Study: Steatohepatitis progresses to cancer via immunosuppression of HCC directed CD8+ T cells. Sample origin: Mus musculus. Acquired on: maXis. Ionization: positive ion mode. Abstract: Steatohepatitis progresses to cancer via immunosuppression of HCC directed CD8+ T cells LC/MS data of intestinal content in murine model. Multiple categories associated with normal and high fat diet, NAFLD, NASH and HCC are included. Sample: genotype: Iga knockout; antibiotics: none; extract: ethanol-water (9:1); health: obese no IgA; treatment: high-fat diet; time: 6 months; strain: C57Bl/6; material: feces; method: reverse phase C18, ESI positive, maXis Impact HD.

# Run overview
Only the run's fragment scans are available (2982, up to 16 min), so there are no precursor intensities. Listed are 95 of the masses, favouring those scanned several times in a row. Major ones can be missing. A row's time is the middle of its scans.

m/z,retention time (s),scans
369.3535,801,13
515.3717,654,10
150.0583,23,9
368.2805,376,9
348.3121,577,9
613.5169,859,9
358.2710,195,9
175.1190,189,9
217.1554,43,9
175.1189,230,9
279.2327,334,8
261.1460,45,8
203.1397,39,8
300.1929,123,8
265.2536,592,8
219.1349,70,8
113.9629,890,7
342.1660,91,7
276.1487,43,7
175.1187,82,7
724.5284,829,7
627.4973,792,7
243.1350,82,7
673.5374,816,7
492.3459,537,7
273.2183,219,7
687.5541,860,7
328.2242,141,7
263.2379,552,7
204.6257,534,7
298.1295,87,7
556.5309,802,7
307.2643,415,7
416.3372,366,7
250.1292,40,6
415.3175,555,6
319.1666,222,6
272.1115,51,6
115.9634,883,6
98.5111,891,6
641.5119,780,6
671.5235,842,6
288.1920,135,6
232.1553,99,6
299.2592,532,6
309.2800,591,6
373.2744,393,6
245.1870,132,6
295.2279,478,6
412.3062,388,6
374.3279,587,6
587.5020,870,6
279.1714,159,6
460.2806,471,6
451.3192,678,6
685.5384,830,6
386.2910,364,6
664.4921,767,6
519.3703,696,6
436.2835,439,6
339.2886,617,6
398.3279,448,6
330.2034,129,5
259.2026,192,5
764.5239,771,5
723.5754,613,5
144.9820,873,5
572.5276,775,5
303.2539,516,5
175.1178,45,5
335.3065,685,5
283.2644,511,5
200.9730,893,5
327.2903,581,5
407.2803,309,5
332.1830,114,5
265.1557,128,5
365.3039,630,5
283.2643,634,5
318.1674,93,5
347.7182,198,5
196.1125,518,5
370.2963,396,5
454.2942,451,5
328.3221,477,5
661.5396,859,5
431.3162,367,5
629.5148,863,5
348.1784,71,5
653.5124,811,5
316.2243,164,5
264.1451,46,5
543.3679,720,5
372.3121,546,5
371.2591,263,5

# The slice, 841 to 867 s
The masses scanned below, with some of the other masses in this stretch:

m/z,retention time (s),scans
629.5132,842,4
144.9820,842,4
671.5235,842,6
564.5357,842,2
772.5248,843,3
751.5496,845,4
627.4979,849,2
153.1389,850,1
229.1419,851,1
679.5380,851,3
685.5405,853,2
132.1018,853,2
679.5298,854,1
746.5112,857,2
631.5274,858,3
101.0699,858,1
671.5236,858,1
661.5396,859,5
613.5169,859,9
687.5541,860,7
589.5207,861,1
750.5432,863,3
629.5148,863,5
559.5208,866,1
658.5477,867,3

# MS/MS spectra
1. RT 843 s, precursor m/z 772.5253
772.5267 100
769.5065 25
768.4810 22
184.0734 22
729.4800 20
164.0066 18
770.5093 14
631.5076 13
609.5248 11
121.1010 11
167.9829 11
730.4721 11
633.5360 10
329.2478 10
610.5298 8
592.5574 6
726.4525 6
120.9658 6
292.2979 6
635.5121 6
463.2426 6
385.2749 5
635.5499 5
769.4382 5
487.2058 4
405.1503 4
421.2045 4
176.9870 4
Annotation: Composition C43H76NNaO7P+; not identified further. This ion alone may not settle the call.
Assigned peaks:
- 121.1010 C9H13+
- 167.9829 C4H4NNaO3P+
- 329.2478 C22H33O2+
- 385.2749 C25H37O3+
- 463.2426 C23H39NNaO5P+•
- 635.5499 C40H76O3P+
- 729.4800 C41H71NaO7P+
- 772.5267 C43H76NNaO7P+ precursor

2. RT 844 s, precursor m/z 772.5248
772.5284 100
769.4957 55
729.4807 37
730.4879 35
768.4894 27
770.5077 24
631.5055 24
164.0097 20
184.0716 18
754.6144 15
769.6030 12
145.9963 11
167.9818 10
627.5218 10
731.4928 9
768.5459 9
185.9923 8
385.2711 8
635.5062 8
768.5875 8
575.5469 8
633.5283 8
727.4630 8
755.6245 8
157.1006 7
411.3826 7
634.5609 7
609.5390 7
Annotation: Ion formula probably C43H76NNaO7P+. This ion alone may not settle the call.
Assigned peaks:
- 157.1006 C12H13+
- 167.9818 C4H4NNaO3P+
- 185.9923 C4H6NNaO4P+
- 411.3826 C26H51O3+
- 635.5062 C42H67O4+
- 727.4630 C41H69NaO7P+
- 729.4807 C41H71NaO7P+
- 730.4879 C41H72NaO7P+•
- 772.5284 C43H76NNaO7P+ precursor

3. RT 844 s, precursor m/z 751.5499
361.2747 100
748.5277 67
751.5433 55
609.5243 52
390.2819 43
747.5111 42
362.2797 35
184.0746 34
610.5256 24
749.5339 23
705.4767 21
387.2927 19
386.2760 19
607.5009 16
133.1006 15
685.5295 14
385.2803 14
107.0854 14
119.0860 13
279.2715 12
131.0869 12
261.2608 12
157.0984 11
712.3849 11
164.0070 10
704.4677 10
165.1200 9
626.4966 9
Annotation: Ion formula probably C43H77NO7P+. Likely class: Glycerophospholipids. What was isolated is the M+1 isotope of that ion.

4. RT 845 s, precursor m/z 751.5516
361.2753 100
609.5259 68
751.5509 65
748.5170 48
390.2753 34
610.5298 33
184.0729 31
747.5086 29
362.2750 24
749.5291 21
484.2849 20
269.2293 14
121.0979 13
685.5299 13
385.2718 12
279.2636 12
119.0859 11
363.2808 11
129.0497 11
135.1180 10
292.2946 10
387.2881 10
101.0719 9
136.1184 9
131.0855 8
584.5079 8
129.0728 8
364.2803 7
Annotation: Ion formula probably C43H77NO7P+. What was isolated is the M+1 isotope of that ion.

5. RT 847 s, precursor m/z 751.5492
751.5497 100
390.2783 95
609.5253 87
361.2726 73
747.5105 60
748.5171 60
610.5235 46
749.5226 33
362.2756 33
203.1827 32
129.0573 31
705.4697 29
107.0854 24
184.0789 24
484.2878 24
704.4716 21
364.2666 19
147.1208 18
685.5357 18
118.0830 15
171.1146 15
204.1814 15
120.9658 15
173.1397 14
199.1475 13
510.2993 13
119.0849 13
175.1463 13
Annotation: Ion formula probably C43H77NO7P+. What was isolated is the M+1 isotope of that ion.

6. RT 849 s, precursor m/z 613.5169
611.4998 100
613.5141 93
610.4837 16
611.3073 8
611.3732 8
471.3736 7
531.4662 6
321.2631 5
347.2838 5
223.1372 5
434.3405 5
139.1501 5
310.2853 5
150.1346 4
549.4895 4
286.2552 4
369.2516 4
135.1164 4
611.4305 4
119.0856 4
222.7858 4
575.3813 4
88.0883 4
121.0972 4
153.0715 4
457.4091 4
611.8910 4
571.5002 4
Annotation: Ion formula probably C40H69O4+. This scan alone may not settle the call.

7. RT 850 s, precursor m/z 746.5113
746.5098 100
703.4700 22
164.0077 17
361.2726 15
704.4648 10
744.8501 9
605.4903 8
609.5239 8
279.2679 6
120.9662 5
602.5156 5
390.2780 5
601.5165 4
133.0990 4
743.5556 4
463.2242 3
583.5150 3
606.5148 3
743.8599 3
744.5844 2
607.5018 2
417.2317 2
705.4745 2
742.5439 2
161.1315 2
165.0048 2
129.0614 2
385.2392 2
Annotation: Probably PE O-38:8, C43H72NO7P, as [M+H]+.
Assigned peaks:
- 161.1315 C12H17+
- 279.2679 C19H35O+
- 361.2726 C23H37O3+
- 463.2242 C25H36O6P+
- 601.5165 C39H69O4+
- 602.5156 C38H68NO4+
- 609.5239 C41H69O3+
- 703.4700 C41H68O7P+
- 704.4648 C40H67NO7P+
- 746.5098 C43H73NO7P+ precursor

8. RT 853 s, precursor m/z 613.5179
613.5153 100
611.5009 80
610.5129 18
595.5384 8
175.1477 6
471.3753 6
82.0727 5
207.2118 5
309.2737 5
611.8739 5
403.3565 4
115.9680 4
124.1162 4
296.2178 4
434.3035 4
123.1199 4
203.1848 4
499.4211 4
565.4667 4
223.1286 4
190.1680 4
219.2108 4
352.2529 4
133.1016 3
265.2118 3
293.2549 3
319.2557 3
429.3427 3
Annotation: Ion formula probably C40H69O4+. This scan alone may not settle the call.

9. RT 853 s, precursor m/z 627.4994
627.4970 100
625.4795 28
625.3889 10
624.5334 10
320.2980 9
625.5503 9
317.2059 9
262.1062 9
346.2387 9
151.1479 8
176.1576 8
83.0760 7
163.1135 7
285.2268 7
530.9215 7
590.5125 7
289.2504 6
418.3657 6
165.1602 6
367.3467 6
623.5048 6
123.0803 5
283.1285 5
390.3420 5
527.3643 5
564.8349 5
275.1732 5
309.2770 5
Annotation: By mass alone: 151.1479 C11H19+. Formula: undetermined. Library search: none.

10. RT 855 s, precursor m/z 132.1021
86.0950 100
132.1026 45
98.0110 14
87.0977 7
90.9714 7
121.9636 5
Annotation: Composition C6H14NO2+; not identified further.

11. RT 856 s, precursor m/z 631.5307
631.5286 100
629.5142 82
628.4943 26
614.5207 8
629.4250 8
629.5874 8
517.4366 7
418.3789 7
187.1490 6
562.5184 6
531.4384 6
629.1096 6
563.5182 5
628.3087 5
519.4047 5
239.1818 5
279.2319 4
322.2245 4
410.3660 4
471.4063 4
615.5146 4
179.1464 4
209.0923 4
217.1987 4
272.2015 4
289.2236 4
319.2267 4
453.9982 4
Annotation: Ion formula probably C40H71O5+.

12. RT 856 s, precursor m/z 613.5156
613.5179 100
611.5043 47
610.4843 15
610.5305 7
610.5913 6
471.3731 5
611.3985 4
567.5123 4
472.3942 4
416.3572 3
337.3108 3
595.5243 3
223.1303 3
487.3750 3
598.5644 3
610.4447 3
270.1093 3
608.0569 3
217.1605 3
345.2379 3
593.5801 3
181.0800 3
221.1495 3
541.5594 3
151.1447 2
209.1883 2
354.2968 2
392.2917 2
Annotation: Ion formula probably C38H70NaO4+. This scan alone may not settle the call.

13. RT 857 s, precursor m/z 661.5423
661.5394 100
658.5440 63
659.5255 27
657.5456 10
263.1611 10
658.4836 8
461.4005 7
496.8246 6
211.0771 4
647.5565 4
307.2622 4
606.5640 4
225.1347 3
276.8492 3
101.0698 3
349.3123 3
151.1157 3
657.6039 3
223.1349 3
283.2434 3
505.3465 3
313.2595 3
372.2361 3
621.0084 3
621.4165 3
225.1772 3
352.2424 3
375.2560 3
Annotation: Ion formula probably C41H73O6+.

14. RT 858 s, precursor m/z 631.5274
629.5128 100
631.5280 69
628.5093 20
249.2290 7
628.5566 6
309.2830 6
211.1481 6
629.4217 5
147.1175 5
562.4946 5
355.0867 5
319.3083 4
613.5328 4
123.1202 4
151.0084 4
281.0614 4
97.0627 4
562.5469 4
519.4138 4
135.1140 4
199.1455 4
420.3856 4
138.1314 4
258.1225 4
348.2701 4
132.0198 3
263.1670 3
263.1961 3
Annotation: Ion formula probably C40H71O5+. This scan alone may not settle the call.

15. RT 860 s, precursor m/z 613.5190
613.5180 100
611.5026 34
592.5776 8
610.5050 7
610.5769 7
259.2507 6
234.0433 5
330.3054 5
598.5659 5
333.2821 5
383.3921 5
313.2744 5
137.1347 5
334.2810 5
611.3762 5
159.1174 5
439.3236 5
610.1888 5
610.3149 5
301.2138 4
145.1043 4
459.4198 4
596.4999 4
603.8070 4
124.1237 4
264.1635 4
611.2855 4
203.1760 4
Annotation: Ion formula probably C40H69O4+.

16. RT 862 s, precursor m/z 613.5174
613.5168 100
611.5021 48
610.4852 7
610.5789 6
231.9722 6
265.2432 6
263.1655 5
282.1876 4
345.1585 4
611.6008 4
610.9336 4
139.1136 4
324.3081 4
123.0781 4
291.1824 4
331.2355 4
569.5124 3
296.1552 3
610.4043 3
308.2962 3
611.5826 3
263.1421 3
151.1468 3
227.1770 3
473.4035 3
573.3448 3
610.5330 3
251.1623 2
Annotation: Ion formula probably C40H69O4+. This scan alone may not settle the call.

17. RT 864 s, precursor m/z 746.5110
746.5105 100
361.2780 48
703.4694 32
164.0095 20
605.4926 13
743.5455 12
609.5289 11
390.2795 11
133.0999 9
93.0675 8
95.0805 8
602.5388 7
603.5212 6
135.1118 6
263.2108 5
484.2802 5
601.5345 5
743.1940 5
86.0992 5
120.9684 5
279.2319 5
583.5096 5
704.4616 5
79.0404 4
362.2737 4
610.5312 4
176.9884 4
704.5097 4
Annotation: Ion formula probably C41H74NNaO7P+. Likely class: Glycerophospholipids.
Assigned peaks:
- 120.9684 C2H2O4P+
- 279.2319 C18H31O2+
- 361.2780 C26H35N+•
- 390.2795 C27H36NO+
- 583.5096 C39H67O3+
- 703.4694 C39H69NaO7P+
- 704.4616 C38H68NNaO7P+
- 746.5105 C41H74NNaO7P+ precursor

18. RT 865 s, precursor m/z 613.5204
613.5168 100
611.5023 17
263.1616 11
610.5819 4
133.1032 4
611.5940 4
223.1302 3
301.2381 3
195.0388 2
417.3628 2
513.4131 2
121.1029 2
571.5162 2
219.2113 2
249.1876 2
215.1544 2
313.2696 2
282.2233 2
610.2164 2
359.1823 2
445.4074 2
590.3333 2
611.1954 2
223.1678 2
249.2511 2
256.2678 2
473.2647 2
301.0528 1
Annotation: Ion formula probably C40H69O4+. This scan alone may not settle the call.

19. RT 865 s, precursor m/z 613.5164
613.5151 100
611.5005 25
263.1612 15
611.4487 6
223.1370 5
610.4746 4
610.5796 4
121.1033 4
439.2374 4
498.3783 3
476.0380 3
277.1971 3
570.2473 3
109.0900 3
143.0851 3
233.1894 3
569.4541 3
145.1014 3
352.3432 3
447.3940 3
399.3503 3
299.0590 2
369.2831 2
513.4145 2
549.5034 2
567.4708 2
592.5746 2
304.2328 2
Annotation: Ion formula probably C40H69O4+. This scan alone may not settle the call.

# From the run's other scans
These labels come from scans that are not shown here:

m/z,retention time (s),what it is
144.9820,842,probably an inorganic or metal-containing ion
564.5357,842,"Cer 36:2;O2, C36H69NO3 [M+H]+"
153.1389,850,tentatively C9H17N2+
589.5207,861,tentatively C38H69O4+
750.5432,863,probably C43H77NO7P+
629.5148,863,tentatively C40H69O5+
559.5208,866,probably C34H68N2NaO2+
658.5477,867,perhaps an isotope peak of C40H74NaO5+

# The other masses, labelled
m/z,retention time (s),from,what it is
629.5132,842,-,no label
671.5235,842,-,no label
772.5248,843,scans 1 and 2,probably C43H76NNaO7P+
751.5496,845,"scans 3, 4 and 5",perhaps an isotope peak of C43H77NO7P+
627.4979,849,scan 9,no label
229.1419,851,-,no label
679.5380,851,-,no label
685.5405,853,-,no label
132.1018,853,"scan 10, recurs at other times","probably C6H14NO2+ (perhaps background, or a peak's tail)"
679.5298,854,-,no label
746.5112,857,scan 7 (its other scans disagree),"likely PE O-38:8, C43H72NO7P [M+H]+"
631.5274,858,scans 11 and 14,tentatively C40H71O5+
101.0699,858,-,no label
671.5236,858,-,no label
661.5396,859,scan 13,tentatively C41H73O6+
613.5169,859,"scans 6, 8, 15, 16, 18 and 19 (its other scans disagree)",tentatively C40H69O4+
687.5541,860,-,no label